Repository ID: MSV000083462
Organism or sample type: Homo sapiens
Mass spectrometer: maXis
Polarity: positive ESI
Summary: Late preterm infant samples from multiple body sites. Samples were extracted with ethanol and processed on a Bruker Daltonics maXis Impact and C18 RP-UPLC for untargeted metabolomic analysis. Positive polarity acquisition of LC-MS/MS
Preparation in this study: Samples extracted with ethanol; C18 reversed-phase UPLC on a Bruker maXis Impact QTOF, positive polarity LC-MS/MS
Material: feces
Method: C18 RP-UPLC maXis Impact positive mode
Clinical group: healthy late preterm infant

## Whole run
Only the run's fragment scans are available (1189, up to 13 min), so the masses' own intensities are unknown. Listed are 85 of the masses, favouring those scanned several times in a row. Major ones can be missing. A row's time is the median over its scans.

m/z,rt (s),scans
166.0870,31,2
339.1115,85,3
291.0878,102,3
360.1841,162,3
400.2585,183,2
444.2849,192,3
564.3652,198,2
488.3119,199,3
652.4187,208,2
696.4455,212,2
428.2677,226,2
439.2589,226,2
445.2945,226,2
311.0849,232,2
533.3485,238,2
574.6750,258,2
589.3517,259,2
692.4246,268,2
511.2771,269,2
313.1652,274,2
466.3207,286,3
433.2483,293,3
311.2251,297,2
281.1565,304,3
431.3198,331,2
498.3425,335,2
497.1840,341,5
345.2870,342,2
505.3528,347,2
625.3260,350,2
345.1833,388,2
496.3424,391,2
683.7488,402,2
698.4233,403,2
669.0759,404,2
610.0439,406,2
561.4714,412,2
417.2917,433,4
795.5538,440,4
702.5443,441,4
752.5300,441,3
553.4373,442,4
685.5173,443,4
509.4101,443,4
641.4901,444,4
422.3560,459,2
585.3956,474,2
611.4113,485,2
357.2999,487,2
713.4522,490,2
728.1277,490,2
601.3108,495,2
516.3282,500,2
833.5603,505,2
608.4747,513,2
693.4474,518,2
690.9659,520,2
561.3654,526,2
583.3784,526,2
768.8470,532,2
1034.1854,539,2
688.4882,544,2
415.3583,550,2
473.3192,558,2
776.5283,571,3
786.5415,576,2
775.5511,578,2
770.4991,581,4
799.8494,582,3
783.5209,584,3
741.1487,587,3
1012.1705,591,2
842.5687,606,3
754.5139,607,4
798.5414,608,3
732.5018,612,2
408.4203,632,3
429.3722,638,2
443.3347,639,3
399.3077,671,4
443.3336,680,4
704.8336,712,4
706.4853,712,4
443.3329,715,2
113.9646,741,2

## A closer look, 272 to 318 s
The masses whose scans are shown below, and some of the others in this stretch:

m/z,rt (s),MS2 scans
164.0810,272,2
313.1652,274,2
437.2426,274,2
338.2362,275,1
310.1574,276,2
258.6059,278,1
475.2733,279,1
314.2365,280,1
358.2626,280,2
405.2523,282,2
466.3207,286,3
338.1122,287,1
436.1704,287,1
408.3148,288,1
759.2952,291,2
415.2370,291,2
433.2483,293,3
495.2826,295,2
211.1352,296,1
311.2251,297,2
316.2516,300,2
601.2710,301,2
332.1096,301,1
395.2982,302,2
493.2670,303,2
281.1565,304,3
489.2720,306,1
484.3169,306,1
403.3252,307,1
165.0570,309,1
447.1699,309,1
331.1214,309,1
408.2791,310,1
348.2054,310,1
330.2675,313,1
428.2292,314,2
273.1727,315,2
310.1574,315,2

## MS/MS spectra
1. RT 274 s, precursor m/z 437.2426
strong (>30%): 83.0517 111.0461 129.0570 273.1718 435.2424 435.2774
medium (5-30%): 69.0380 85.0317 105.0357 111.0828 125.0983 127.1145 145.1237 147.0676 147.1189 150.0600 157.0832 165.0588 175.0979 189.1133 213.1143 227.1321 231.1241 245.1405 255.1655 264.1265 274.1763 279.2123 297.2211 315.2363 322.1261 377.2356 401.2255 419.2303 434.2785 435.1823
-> Losses from the precursor: 2 H2O to 401.2255. Fragments with one fitting formula: 127.1145 C8H15O+, 83.0517 C5H7O+.

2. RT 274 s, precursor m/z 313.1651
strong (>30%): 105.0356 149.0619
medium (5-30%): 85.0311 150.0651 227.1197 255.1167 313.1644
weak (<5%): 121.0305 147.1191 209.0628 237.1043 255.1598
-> Tentative composition C16H25O6+. This ion alone may not settle the call.
Peak assignments:
313.1644 = C16H25O6+ (precursor)
149.0619 = C9H9O2+
105.0356 = C7H5O+

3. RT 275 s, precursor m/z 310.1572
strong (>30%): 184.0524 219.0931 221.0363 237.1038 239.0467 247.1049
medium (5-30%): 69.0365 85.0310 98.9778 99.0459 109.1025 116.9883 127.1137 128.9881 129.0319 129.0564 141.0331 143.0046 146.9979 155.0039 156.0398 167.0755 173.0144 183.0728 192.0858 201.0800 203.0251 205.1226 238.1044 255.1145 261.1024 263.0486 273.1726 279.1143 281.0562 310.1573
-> Ion C18H20N3O2+, likely [M+H]+ of C18H19N3O2; structure open. This scan alone may not settle the call.
Peak assignments:
310.1573 = C18H20N3O2+ (precursor)
279.1143 = C17H15N2O2+ (CH5N lost)
261.1024 = C17H13N2O+
255.1145 = C15H15N2O2+ (C3H5N lost)
237.1038 = C15H13N2O+ (C3H7NO lost)
219.0931 = C15H11N2+ (C3H9NO2 lost)
184.0524 = C10H6N3O+
127.1137 = C8H15O+
109.1025 = C8H13+
99.0459 = C5H7O2+
85.0310 = C4H5O2+

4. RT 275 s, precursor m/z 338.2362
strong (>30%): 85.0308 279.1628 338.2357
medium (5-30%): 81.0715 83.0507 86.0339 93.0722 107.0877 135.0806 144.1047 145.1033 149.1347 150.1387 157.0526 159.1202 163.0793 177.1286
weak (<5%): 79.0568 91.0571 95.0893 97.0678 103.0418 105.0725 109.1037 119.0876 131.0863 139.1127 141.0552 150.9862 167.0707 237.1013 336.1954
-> Probably CAR 12:3, C19H31NO4, as [M+H]+.
Peak assignments:
338.2357 = C19H32NO4+ (precursor)
279.1628 = C16H23O4+ (C3H9N lost)
177.1286 = C12H17O+
157.0526 = C7H9O4+
149.1347 = C11H17+
145.1033 = C11H13+
144.1047 = C7H14NO2+
135.0806 = C9H11O+
131.0863 = C10H11+
119.0876 = C9H11+
109.1037 = C8H13+
107.0877 = C8H11+
93.0722 = C7H9+
85.0308 = C4H5O2+
83.0507 = C5H7O+
81.0715 = C6H9+

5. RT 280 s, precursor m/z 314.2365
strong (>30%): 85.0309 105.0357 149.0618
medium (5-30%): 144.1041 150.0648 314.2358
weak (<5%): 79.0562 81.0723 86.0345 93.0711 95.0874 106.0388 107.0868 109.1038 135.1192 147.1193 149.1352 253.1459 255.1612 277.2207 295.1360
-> Ion formula C17H32NO4+; adduct and structure open.
Peak assignments:
314.2358 = C17H32NO4+ (precursor)
149.0618 = C9H9O2+
144.1041 = C7H14NO2+
107.0868 = C8H11+
105.0357 = C7H5O+
85.0309 = C4H5O2+

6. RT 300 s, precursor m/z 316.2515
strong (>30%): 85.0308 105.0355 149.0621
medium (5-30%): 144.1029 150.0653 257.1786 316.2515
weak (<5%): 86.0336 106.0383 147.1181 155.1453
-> Ion formula C17H34NO4+; adduct and structure open. Likely class: Fatty Acyls.
Peak assignments:
316.2515 = C17H34NO4+ (precursor)
257.1786 = C14H25O4+ (C3H9N lost)
149.0621 = C9H9O2+
144.1029 = C7H14NO2+
105.0355 = C7H5O+
85.0308 = C4H5O2+

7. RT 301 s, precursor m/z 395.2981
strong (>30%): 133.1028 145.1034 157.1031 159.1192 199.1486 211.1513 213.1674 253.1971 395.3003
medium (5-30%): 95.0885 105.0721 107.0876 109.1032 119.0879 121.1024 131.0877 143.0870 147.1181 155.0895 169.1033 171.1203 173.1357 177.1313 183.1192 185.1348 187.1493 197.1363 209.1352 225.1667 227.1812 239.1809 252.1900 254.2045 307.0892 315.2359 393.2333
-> Ion formula C27H39O2+; adduct and structure open. Likely class: Steroids and steroid derivatives.
Peak assignments:
395.3003 = C27H39O2+ (precursor)
315.2359 = C21H31O2+ (C6H8 lost)
253.1971 = C19H25+
239.1809 = C18H23+
227.1812 = C17H23+
225.1667 = C17H21+
213.1674 = C16H21+
211.1513 = C16H19+
209.1352 = C16H17+
199.1486 = C15H19+
197.1363 = C15H17+
187.1493 = C14H19+
185.1348 = C14H17+
183.1192 = C14H15+
173.1357 = C13H17+
171.1203 = C13H15+
169.1033 = C13H13+
159.1192 = C12H15+
157.1031 = C12H13+
147.1181 = C11H15+
145.1034 = C11H13+
143.0870 = C11H11+
131.0877 = C10H11+
121.1024 = C9H13+
119.0879 = C9H11+
109.1032 = C8H13+
107.0876 = C8H11+
105.0721 = C8H9+

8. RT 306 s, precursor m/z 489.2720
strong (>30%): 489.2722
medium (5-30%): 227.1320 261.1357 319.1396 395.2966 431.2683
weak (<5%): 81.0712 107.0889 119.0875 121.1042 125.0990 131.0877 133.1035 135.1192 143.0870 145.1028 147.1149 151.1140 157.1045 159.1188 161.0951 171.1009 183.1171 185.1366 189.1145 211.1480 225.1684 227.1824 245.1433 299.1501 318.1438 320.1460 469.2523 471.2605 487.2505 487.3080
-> Tentative composition C22H42NaO10+. This ion alone may not settle the call.
Peak assignments:
489.2722 = C22H42NaO10+ (precursor)
471.2605 = C22H40NaO9+ (H2O lost)
299.1501 = C13H24NaO6+
245.1433 = C12H21O5+
227.1824 = C17H23+
227.1320 = C12H19O4+
225.1684 = C17H21+
189.1145 = C9H17O4+
171.1009 = C7H16NaO3+
161.0951 = C9H14NaO+
159.1188 = C12H15+
151.1140 = C10H15O+
145.1028 = C11H13+
143.0870 = C11H11+
135.1192 = C10H15+
131.0877 = C10H11+
125.0990 = C8H13O+
119.0875 = C9H11+
81.0712 = C6H9+

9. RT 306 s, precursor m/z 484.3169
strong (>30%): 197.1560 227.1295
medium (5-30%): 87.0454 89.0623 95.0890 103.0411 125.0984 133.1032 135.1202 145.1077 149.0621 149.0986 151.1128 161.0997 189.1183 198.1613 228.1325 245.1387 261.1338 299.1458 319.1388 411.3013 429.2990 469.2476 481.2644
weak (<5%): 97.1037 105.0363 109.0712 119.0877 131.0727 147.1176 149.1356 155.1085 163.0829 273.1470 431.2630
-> Ion C22H46NO10+, likely [M+NH4]+ of C22H42O10; structure open. This scan alone may not settle the call.
Peak assignments:
431.2630 = C22H39O8+ (2 H2O + NH3 lost)
411.3013 = C20H43O8+ (C2H3NO2 lost)
261.1338 = C12H21O6+
245.1387 = C12H21O5+
227.1295 = C12H19O4+
197.1560 = C12H21O2+
151.1128 = C10H15O+
149.0986 = C10H13O+
149.0621 = C9H9O2+
147.1176 = C11H15+
125.0984 = C8H13O+
119.0877 = C9H11+
103.0411 = C4H7O3+
97.1037 = C7H13+
89.0623 = C4H9O2+
87.0454 = C4H7O2+

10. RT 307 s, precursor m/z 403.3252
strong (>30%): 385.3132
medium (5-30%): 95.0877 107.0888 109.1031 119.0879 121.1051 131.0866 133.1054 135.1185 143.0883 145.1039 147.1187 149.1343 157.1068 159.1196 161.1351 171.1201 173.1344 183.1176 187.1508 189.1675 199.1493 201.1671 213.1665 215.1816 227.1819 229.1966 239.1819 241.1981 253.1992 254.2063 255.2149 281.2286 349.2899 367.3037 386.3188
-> Ion formula C26H43O3+; adduct and structure open. Likely class: Steroids and steroid derivatives. This scan alone may not settle the call.
Peak assignments:
385.3132 = C26H41O2+ (H2O lost)
367.3037 = C26H39O+ (2 H2O lost)
349.2899 = C26H37+ (3 H2O lost)
255.2149 = C19H27+
241.1981 = C18H25+
229.1966 = C17H25+
227.1819 = C17H23+
215.1816 = C16H23+
213.1665 = C16H21+
201.1671 = C15H21+
199.1493 = C15H19+
189.1675 = C14H21+
187.1508 = C14H19+
183.1176 = C14H15+
173.1344 = C13H17+
171.1201 = C13H15+
161.1351 = C12H17+
159.1196 = C12H15+
149.1343 = C11H17+
147.1187 = C11H15+
145.1039 = C11H13+
143.0883 = C11H11+
135.1185 = C10H15+
131.0866 = C10H11+
119.0879 = C9H11+
109.1031 = C8H13+
95.0877 = C7H11+

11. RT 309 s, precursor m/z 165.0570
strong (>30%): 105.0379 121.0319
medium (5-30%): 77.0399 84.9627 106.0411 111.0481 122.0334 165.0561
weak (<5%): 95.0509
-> Tentative composition C9H9O3+. This scan alone may not settle the call. Much of the strong signal is not assigned to this ion.

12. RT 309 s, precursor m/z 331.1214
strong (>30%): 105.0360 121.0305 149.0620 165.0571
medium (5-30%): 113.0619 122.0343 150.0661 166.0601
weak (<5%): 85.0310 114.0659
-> Ion C18H19O6+, likely [M+H]+ of C18H18O6; structure open. Likely class: Benzene and substituted derivatives. This scan alone may not settle the call.
Peak assignments:
165.0571 = C9H9O3+
149.0620 = C9H9O2+
121.0305 = C7H5O2+
113.0619 = C6H9O2+
105.0360 = C7H5O+
Candidates for C18H18O6 [M+H]+, with the chance of each:
O=C(OCCOCCOC(=O)c1ccc(O)cc1)c1ccccc1 (in silico), p=0.15
O=C(OCCOCCOC(=O)c1ccccc1O)c1ccccc1 (in silico), p=0.06
something else, p=0.79

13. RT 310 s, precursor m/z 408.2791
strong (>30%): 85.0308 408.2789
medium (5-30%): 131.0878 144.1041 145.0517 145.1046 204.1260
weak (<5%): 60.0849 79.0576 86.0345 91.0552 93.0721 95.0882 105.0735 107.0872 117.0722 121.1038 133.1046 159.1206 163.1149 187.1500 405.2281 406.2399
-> Ion C23H38NO5+, likely [M+H]+ of C23H37NO5; structure open.
Peak assignments:
408.2789 = C23H38NO5+ (precursor)
204.1260 = C9H18NO4+
145.0517 = C6H9O4+
144.1041 = C7H14NO2+
131.0878 = C10H11+
107.0872 = C8H11+
85.0308 = C4H5O2+

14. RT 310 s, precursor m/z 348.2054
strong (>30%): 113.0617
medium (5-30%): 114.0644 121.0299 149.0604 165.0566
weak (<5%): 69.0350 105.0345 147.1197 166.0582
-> [M+NH4]+ of C16H26O7, probably Tetraethylene glycol dimethacrylate, C=C(C)C(=O)OCCOCCOCCOCCOC(=O)C(=C)C.
Peak assignments:
165.0566 = C9H9O3+
149.0604 = C9H9O2+
121.0299 = C7H5O2+
113.0617 = C6H9O2+ (*CCOC(=O)C(=C)C)
Candidates for C16H26O7 [M+NH4]+, with the chance of each:
Tetraethylene glycol dimethacrylate, C=C(C)C(=O)OCCOCCOCCOCCOC(=O)C(=C)C, p=0.76
something else, p=0.24

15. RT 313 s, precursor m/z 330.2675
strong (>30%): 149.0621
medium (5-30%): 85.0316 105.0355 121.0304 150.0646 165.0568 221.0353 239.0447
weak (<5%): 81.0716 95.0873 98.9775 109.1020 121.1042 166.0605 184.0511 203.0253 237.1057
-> Ion formula C18H36NO4+; adduct and structure open. Likely class: Fatty Acyls. This scan alone may not settle the call.
Peak assignments:
149.0621 = C9H9O2+
121.0304 = C7H5O2+
105.0355 = C7H5O+

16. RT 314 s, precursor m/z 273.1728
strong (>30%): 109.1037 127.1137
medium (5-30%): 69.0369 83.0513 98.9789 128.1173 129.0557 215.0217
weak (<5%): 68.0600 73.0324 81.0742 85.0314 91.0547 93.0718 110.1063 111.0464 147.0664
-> Ranked ion formulas (unconfirmed): C14H25O5+ 0.28. Losses from the precursor: C6H10O4 to 127.1137. Fragments with one fitting formula: 109.1037 C8H13+.

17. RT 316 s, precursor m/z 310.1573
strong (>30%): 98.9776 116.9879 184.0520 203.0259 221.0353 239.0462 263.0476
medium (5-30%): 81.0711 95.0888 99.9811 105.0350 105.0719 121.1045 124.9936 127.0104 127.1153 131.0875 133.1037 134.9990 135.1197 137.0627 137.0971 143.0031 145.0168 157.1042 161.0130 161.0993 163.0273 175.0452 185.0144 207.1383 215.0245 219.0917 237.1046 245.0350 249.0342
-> Fragments with one fitting formula: 135.1197 C10H15+, 81.0711 C6H9+.

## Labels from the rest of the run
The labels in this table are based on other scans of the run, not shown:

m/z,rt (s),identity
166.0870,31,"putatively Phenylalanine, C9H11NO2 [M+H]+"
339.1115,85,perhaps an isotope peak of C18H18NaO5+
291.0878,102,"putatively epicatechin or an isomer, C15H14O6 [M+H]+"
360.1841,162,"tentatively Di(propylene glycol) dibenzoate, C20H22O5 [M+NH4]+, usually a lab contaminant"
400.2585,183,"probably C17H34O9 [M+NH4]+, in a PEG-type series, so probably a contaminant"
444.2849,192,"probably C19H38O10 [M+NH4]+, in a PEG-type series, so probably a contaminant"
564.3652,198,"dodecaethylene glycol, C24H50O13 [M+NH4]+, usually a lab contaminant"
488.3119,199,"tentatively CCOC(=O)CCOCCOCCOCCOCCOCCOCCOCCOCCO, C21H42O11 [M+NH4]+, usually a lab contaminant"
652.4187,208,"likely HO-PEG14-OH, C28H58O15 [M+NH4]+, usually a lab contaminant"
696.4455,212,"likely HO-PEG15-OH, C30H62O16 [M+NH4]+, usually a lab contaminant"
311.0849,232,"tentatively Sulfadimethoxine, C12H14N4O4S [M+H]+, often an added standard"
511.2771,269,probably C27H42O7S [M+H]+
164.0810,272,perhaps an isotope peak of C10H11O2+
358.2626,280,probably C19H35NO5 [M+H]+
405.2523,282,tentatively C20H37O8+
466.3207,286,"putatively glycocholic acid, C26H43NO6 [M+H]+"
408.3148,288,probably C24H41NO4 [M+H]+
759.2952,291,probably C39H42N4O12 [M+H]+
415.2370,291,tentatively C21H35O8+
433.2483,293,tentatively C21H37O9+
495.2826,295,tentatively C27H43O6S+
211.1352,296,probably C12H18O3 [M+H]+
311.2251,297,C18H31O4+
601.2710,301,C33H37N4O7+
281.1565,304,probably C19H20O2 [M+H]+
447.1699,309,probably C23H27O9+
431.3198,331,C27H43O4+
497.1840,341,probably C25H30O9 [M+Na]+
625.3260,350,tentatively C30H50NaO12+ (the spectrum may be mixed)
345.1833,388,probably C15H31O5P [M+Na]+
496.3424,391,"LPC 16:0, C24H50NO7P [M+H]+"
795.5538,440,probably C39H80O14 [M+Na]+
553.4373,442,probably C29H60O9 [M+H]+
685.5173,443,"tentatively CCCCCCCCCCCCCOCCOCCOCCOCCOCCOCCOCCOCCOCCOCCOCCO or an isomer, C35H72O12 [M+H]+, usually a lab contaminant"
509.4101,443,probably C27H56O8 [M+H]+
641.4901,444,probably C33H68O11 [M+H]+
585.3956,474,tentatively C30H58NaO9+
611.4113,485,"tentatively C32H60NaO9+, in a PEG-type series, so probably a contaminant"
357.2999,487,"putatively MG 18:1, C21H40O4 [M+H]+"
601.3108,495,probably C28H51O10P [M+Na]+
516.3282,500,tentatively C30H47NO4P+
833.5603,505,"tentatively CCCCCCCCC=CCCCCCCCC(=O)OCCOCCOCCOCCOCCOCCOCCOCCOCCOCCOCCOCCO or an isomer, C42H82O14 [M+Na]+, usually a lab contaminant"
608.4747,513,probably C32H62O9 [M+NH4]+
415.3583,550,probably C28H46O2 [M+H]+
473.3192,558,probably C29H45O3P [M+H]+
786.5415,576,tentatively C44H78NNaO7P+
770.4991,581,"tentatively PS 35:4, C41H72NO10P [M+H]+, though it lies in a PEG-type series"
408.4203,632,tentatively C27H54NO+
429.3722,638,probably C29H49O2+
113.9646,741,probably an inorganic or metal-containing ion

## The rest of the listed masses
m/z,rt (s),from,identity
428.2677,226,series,"likely a PEG-type polymer or detergent, in a series with steps of C2H4O"
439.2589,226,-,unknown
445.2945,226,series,"likely a PEG-type polymer or detergent, in a series with steps of C2H4O"
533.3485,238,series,"likely a PEG-type polymer or detergent, in a series with steps of C2H4O"
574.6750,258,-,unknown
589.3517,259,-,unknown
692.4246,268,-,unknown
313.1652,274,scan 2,tentatively C16H25O6+
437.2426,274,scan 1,unknown
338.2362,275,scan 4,"likely CAR 12:3, C19H31NO4 [M+H]+"
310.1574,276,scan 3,probably C18H19N3O2 [M+H]+
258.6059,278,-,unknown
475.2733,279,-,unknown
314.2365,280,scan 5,C17H32NO4+
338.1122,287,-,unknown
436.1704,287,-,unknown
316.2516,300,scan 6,C17H34NO4+
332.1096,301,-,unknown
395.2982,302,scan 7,C27H39O2+
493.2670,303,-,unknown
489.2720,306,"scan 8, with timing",probably [M+Na]+ of the molecule that gives 484.3169 (C22H42O10)
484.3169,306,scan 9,probably C22H42O10 [M+NH4]+
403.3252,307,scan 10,probably C26H43O3+
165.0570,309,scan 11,tentatively C9H9O3+ (the spectrum may be mixed)
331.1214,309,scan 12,probably C18H18O6 [M+H]+
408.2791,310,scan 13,probably C23H37NO5 [M+H]+
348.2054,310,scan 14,"likely Tetraethylene glycol dimethacrylate, C16H26O7 [M+NH4]+, usually a lab contaminant"
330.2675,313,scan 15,probably C18H36NO4+
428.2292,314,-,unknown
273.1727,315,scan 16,unknown
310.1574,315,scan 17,unknown
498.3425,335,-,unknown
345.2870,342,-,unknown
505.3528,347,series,"likely a PEG-type polymer or detergent, in a series with steps of C2H4O"
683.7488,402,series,"likely a PEG-type polymer or detergent, in a series with steps of C2H4O"
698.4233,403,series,"likely a PEG-type polymer or detergent, in a series with steps of C2H4O"
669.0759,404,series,"likely a PEG-type polymer or detergent, in a series with steps of C2H4O"
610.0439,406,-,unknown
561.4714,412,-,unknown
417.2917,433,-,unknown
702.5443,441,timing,"probably [M+NH4]+ of the molecule that gives 685.5173 (C35H72O12), usually a lab contaminant"
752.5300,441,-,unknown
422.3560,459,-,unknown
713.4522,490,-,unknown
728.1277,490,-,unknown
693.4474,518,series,"likely a PEG-type polymer or detergent, in a series with steps of C2H4O"
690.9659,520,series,"likely a PEG-type polymer or detergent, in a series with steps of C2H4O"
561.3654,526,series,"likely a PEG-type polymer or detergent, in a series with steps of C2H4O"
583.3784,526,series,"likely a PEG-type polymer or detergent, in a series with steps of C2H4O"
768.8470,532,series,"likely a PEG-type polymer or detergent, in a series with steps of C2H4O"
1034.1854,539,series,"likely a PEG-type polymer or detergent, in a series with steps of C2H4O"
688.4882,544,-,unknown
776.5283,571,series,"likely a PEG-type polymer or detergent, in a series with steps of C2H4O"
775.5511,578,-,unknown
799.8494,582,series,"likely a PEG-type polymer or detergent, in a series with steps of C2H4O"
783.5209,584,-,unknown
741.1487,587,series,"likely a PEG-type polymer or detergent, in a series with steps of C2H4O"
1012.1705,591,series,"likely a PEG-type polymer or detergent, in a series with steps of C2H4O"
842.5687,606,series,"likely a PEG-type polymer or detergent, in a series with steps of C2H4O"
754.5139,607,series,"likely a PEG-type polymer or detergent, in a series with steps of C2H4O"
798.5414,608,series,"likely a PEG-type polymer or detergent, in a series with steps of C2H4O"
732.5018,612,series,"likely a PEG-type polymer or detergent, in a series with steps of C2H4O"
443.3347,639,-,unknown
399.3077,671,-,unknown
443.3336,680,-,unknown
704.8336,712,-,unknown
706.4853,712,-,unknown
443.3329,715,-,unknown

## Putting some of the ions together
- At 306 s, 2 masses probably come from one molecule, C22H42O10: 484.3169 [M+NH4]+ and 489.2720 [M+Na]+.
- At 443 s, 2 masses probably come from one molecule, tentatively CCCCCCCCCCCCCOCCOCCOCCOCCOCCOCCOCCOCCOCCOCCOCCO or an isomer (C35H72O12), usually a lab contaminant: 685.5173 [M+H]+ and 702.5443 [M+NH4]+.